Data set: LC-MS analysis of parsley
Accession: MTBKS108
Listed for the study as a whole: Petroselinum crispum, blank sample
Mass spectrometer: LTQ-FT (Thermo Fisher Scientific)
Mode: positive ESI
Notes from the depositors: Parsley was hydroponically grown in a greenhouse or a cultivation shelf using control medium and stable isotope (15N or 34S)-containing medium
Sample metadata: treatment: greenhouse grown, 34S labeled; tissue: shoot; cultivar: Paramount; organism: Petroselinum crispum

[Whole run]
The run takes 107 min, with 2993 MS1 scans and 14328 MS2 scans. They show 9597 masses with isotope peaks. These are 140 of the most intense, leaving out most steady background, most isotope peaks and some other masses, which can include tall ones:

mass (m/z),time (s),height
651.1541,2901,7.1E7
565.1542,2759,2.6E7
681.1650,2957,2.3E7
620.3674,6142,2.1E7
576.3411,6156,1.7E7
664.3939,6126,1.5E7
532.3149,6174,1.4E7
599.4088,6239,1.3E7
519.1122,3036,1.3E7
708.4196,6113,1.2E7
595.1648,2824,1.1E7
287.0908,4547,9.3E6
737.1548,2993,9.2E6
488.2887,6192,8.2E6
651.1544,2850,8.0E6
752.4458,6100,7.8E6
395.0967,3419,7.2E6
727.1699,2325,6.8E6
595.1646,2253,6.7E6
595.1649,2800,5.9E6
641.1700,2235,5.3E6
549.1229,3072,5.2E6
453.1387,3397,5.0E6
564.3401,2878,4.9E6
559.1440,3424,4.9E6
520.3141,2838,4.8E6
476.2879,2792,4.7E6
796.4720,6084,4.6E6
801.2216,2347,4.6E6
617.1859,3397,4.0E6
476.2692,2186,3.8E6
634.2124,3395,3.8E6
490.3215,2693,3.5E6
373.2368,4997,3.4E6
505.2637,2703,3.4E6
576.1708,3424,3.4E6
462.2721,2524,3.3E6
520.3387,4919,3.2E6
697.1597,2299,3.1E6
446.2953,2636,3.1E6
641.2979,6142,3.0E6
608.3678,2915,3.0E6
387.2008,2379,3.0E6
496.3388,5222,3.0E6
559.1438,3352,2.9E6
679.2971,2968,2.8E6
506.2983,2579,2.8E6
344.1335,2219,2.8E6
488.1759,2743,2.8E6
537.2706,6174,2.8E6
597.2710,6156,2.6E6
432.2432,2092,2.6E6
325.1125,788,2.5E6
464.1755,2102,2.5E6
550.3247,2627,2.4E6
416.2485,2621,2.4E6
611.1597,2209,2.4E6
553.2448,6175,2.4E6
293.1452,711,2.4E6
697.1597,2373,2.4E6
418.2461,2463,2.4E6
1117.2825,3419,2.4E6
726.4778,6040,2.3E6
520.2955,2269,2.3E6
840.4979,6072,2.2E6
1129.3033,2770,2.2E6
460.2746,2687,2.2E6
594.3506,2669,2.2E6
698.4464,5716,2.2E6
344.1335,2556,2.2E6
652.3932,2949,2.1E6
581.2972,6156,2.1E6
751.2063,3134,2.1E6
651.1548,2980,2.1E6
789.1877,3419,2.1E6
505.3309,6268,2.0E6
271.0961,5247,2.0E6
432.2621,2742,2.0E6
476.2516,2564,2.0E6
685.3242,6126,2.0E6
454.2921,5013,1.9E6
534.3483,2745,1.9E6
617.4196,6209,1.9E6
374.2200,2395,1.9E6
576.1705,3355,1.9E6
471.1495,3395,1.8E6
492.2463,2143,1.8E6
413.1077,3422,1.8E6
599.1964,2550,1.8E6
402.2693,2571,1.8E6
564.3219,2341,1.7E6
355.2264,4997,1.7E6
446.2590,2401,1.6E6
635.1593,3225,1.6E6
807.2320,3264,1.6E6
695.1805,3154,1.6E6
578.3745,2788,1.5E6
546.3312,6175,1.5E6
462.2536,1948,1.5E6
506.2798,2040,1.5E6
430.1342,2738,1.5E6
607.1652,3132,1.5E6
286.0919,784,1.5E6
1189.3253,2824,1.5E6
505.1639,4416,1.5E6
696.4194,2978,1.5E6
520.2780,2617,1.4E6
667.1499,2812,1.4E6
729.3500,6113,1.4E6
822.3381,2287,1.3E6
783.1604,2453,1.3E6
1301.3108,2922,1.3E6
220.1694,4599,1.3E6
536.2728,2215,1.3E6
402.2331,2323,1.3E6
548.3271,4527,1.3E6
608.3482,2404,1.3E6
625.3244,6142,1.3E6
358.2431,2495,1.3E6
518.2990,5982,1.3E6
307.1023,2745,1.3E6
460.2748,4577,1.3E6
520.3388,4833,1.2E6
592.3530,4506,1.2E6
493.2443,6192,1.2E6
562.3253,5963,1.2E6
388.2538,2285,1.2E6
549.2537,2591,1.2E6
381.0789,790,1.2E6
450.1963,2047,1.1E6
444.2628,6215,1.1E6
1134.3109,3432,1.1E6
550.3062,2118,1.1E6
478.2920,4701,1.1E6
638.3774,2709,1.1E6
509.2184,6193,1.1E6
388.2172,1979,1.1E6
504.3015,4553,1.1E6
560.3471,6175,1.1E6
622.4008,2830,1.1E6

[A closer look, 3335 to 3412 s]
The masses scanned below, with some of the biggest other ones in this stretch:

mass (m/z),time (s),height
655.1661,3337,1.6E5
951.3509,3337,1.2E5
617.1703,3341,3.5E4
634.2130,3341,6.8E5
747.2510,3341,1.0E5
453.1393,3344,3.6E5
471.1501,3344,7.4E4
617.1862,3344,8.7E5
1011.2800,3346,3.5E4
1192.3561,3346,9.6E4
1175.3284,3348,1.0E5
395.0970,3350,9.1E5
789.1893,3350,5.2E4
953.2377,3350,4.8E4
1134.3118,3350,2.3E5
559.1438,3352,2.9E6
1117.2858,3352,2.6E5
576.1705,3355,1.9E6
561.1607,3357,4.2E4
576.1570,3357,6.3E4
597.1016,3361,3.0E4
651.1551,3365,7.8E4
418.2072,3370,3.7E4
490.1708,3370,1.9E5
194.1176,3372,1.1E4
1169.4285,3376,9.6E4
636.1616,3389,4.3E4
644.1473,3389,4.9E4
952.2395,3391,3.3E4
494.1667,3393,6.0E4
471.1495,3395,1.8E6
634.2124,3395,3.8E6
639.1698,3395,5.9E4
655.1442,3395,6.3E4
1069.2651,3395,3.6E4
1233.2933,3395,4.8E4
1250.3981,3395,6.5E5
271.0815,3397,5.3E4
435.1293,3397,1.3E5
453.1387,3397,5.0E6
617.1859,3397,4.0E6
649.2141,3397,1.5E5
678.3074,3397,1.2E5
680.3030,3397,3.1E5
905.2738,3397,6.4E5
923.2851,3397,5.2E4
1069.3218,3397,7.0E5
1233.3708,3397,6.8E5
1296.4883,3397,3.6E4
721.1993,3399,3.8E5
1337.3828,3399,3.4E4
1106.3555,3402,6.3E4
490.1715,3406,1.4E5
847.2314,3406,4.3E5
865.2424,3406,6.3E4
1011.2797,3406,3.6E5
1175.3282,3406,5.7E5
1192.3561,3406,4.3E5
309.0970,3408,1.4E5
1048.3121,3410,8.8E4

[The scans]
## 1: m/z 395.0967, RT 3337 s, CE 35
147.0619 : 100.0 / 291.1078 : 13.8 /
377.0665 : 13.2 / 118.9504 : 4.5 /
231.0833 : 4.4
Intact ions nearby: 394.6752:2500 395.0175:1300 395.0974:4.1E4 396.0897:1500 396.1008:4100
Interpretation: Ion formula C18H19O10+; adduct and structure open. This scan alone may not settle the call. Much of the strong signal is not assigned to this ion.

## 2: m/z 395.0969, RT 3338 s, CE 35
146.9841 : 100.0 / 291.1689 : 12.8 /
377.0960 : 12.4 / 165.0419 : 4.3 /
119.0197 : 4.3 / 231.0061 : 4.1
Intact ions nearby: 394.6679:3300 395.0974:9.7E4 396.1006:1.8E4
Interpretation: Ion formula C18H19O10+; adduct and structure open. This scan alone may not settle the call. Much of the strong signal is not assigned to this ion.

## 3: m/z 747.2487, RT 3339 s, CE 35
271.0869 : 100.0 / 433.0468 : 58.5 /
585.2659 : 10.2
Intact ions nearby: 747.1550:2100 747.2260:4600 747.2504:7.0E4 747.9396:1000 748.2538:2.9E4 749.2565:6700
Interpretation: The ion is best explained as C28H47N2O19S+.
Peak assignments:
- 271.0869 C18H11N2O+
- 433.0468 C12H17O17+
- 585.2659 C27H41N2O12+

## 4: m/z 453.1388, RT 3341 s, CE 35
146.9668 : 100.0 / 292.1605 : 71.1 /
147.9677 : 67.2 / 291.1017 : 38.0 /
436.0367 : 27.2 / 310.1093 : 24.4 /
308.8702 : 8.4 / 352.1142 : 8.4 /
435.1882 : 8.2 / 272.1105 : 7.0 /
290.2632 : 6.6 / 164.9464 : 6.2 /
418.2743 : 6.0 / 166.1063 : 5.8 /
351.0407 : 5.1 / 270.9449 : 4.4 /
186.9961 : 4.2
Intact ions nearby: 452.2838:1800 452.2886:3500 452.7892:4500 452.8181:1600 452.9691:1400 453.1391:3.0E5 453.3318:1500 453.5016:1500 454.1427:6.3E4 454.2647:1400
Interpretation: Ion formula C21H25O11+; adduct and structure open. This scan alone may not settle the call. Much of the strong signal is not assigned to this ion.

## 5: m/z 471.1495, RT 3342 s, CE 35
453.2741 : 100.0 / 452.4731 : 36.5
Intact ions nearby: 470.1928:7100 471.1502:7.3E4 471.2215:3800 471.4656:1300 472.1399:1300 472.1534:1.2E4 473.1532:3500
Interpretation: Ion formula probably C21H27O12+. This ion alone may not settle the call. Much of the strong signal is not assigned to this ion.

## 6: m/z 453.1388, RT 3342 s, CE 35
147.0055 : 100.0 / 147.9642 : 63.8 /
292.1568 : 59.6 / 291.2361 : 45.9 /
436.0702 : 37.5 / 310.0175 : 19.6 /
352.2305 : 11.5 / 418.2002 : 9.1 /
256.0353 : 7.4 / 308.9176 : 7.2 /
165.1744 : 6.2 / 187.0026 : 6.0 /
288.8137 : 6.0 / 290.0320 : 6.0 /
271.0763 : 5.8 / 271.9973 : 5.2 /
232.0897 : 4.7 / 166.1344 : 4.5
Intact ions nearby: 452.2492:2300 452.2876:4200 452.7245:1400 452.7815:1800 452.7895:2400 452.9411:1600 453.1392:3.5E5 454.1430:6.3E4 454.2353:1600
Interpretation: Ion formula C21H25O11+; adduct and structure open. This scan alone may not settle the call. Much of the strong signal is not assigned to this ion.

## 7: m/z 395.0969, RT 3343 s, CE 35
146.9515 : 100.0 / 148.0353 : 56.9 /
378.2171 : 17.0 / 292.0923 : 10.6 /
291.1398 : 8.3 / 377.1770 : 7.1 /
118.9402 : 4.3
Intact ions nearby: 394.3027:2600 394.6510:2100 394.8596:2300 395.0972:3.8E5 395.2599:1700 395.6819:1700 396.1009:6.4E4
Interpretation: Ion formula C18H19O10+; adduct and structure open. This scan alone may not settle the call. Much of the strong signal is not assigned to this ion.

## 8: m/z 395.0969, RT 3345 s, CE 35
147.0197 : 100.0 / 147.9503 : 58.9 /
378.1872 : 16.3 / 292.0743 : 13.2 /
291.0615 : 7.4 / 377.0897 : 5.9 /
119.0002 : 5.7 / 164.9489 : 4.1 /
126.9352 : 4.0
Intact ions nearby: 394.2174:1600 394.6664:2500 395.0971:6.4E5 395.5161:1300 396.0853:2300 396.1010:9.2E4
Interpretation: Ion formula C18H19O10+; adduct and structure open. This scan alone may not settle the call. Much of the strong signal is not assigned to this ion.

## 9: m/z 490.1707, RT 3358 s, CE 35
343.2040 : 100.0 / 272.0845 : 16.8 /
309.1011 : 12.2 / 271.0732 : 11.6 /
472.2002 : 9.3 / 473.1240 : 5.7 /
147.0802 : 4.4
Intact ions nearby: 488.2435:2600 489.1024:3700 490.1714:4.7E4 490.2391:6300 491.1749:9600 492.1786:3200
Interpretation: Not annotated.

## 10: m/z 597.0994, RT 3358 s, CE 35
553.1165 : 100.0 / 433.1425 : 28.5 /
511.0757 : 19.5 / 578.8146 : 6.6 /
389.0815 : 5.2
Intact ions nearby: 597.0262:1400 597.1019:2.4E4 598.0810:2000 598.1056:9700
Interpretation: Candidate ion formulas, none certain: C19H27N4O14P2+, score 0.68. If right, neutral C19H26N4O14P2, [M+H]+.

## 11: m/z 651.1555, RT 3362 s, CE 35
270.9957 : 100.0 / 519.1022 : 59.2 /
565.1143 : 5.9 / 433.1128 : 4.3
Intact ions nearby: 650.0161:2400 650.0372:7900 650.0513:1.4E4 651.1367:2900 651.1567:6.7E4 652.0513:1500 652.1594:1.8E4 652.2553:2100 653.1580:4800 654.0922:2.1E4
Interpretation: Ion formula C29H31O17+; adduct and structure open. This scan alone may not settle the call.

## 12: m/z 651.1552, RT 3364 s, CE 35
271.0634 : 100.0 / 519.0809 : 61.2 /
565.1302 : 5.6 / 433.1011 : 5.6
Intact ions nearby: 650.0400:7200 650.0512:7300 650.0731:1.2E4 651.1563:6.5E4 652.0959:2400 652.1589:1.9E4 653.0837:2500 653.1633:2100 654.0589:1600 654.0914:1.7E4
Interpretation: Ion formula C29H31O17+; adduct and structure open. This scan alone may not settle the call.

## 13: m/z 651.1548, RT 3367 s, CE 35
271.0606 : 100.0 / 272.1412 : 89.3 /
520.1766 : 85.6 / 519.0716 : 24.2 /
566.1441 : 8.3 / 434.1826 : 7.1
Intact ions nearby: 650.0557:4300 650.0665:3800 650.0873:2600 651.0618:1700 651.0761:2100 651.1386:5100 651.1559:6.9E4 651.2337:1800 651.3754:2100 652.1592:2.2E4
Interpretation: Ion formula C29H31O17+; adduct and structure open. This scan alone may not settle the call. Estimated probability 0.98.
Peak assignments:
- 271.0606 C15H11O5+
- 272.1412 C17H20O3+•

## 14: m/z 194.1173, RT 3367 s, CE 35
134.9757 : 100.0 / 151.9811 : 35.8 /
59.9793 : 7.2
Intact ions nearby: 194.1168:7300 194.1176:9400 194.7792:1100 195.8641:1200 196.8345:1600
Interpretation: Ion formula probably C11H16NO2+. Much of the strong signal is not assigned to this ion.

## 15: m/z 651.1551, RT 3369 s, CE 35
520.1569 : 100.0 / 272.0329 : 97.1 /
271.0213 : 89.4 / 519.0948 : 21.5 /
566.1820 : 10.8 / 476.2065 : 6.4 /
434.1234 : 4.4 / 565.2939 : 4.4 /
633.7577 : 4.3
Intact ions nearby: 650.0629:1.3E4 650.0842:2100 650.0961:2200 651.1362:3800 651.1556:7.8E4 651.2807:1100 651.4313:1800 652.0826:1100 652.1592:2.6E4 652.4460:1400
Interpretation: Ion formula C29H31O17+; adduct and structure open. This scan alone may not settle the call.

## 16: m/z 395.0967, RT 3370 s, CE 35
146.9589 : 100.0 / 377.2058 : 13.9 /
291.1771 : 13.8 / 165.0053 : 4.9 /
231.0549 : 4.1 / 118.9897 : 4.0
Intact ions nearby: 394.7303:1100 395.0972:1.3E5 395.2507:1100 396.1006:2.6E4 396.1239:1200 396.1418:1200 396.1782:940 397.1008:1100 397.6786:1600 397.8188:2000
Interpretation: Ion formula C18H19O10+; adduct and structure open. This scan alone may not settle the call. Much of the strong signal is not assigned to this ion.

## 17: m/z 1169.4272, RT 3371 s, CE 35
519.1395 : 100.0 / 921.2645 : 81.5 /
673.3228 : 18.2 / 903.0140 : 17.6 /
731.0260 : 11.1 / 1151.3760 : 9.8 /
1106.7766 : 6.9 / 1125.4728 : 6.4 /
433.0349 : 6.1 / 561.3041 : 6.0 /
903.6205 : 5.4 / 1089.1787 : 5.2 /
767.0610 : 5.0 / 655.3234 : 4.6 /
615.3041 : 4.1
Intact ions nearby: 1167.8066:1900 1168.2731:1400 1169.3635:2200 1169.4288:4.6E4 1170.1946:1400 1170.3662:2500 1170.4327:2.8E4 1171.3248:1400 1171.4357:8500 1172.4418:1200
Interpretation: Ion formula probably C54H73O28+. Estimated probability 0.54.
Peak assignments:
- 673.3228 C36H49O12+
- 767.0610 C30H23O24+
- 921.2645 C42H49O23+

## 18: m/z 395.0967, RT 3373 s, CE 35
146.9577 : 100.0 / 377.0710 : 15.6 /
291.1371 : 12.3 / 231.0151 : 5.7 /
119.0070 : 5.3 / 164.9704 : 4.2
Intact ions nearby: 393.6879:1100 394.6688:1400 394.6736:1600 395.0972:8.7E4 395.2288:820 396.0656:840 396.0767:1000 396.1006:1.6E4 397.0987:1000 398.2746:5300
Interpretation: Ion formula C18H19O10+; adduct and structure open. This scan alone may not settle the call. Much of the strong signal is not assigned to this ion.

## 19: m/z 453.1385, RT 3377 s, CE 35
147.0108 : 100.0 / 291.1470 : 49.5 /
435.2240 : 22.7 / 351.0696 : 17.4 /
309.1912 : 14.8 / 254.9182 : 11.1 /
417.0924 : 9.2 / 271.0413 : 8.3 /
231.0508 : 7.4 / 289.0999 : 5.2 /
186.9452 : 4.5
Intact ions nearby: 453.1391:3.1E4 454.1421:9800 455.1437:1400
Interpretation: Ion formula C21H25O11+; adduct and structure open. This scan alone may not settle the call. Much of the strong signal is not assigned to this ion.

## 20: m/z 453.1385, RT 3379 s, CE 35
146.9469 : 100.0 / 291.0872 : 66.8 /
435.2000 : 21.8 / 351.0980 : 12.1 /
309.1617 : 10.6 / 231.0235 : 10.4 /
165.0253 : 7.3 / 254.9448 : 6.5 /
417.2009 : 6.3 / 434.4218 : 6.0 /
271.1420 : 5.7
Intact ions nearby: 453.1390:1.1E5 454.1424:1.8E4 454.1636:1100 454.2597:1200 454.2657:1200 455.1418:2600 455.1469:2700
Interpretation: Ion formula C21H25O11+; adduct and structure open. This scan alone may not settle the call. Much of the strong signal is not assigned to this ion.

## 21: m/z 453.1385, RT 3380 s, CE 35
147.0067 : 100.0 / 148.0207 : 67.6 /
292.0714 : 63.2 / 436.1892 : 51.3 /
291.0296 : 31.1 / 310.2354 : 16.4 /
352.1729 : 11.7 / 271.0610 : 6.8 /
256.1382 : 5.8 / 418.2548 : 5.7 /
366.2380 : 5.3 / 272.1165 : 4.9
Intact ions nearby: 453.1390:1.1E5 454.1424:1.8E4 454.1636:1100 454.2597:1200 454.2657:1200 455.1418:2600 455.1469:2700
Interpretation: Ion formula C21H25O11+; adduct and structure open. This scan alone may not settle the call.

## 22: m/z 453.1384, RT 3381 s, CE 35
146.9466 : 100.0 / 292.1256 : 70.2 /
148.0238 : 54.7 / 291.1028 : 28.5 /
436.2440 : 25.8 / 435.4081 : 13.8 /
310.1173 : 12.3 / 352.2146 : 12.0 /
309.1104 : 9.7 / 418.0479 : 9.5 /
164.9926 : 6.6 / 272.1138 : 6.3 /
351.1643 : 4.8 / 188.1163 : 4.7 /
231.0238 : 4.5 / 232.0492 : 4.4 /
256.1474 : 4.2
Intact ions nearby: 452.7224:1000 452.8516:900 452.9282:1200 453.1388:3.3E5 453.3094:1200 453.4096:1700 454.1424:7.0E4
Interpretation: Ion formula probably C21H25O11+. This scan alone may not settle the call. Much of the strong signal is not assigned to this ion.

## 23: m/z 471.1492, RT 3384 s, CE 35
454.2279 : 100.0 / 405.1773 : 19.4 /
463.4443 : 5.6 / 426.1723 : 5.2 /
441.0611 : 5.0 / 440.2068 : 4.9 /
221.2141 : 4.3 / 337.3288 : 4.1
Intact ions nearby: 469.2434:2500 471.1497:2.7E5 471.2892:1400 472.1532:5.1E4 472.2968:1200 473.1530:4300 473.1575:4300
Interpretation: Ion formula probably C21H27O12+. This ion alone may not settle the call. Much of the strong signal is not assigned to this ion.

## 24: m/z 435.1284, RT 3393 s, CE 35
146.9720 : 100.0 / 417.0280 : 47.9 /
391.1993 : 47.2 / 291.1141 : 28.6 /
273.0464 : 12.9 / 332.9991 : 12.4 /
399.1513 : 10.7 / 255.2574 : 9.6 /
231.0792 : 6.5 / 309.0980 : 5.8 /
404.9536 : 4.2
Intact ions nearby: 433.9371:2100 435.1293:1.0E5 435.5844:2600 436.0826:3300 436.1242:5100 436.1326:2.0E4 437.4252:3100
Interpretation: Ion formula C21H23O10+; adduct and structure open. This ion alone may not settle the call. Much of the strong signal is not assigned to this ion.

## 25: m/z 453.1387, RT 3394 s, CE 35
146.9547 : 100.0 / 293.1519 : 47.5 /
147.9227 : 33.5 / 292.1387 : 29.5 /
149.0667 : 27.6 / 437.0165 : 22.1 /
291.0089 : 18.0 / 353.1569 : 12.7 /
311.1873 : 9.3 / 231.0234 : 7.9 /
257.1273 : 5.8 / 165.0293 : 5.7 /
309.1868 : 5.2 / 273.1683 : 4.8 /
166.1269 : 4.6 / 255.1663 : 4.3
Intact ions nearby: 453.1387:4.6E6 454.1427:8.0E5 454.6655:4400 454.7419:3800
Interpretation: Ion formula C21H25O11+; adduct and structure open. This scan alone may not settle the call. Much of the strong signal is not assigned to this ion.

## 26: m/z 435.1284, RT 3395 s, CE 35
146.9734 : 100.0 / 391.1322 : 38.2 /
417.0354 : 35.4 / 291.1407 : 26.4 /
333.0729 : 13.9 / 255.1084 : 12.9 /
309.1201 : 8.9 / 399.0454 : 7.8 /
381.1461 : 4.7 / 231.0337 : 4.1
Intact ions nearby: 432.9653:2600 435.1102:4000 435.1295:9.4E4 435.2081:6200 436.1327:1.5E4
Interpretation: Ion formula C21H23O10+; adduct and structure open. This ion alone may not settle the call. Much of the strong signal is not assigned to this ion.

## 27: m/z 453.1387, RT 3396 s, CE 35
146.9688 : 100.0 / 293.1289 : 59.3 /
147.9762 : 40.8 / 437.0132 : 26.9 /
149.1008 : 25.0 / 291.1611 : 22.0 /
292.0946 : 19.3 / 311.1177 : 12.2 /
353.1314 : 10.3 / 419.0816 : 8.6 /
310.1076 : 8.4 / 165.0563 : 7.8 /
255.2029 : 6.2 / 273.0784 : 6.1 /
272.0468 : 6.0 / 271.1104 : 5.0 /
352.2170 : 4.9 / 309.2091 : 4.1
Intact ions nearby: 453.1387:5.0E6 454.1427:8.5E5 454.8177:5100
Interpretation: Ion formula C21H25O11+; adduct and structure open. This scan alone may not settle the call. Much of the strong signal is not assigned to this ion.

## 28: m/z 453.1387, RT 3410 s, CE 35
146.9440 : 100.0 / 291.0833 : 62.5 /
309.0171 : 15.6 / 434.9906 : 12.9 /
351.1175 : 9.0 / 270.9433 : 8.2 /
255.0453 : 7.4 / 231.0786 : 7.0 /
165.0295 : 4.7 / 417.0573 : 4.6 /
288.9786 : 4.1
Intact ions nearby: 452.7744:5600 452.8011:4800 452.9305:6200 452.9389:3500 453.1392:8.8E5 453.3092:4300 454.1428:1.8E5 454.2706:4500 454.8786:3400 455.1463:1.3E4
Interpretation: Ion formula C21H25O11+; adduct and structure open. This scan alone may not settle the call. Much of the strong signal is not assigned to this ion.

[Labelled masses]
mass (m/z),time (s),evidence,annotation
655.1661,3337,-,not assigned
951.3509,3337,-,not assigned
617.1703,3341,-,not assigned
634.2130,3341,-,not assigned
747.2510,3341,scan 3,C28H47N2O19S+
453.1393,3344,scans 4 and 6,probably C21H25O11+ (the spectrum may be mixed)
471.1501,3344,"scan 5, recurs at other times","tentatively C21H27O12+ (the spectrum may be mixed) (perhaps background, or a peak's tail)"
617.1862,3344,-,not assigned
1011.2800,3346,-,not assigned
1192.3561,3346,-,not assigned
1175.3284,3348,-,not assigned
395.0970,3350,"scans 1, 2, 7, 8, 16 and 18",probably C18H19O10+ (the spectrum may be mixed)
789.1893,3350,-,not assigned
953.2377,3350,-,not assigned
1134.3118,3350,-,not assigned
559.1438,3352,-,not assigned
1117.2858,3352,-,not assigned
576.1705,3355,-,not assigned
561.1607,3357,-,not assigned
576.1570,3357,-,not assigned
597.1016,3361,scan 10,not assigned
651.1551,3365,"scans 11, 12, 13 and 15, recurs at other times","probably C29H31O17+ (perhaps background, or a peak's tail)"
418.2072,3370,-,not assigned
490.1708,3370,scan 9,not assigned
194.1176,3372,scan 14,tentatively C11H16NO2+ (the spectrum may be mixed)
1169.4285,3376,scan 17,tentatively C54H73O28+
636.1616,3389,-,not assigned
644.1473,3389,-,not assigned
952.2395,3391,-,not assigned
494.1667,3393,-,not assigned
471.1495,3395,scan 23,tentatively C21H27O12+ (the spectrum may be mixed)
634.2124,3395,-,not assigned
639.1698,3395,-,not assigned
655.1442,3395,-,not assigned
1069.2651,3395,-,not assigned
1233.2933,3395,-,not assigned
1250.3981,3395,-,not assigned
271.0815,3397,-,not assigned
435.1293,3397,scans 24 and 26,probably C21H23O10+ (the spectrum may be mixed)
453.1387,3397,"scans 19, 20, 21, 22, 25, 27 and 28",probably C21H25O11+ (the spectrum may be mixed)
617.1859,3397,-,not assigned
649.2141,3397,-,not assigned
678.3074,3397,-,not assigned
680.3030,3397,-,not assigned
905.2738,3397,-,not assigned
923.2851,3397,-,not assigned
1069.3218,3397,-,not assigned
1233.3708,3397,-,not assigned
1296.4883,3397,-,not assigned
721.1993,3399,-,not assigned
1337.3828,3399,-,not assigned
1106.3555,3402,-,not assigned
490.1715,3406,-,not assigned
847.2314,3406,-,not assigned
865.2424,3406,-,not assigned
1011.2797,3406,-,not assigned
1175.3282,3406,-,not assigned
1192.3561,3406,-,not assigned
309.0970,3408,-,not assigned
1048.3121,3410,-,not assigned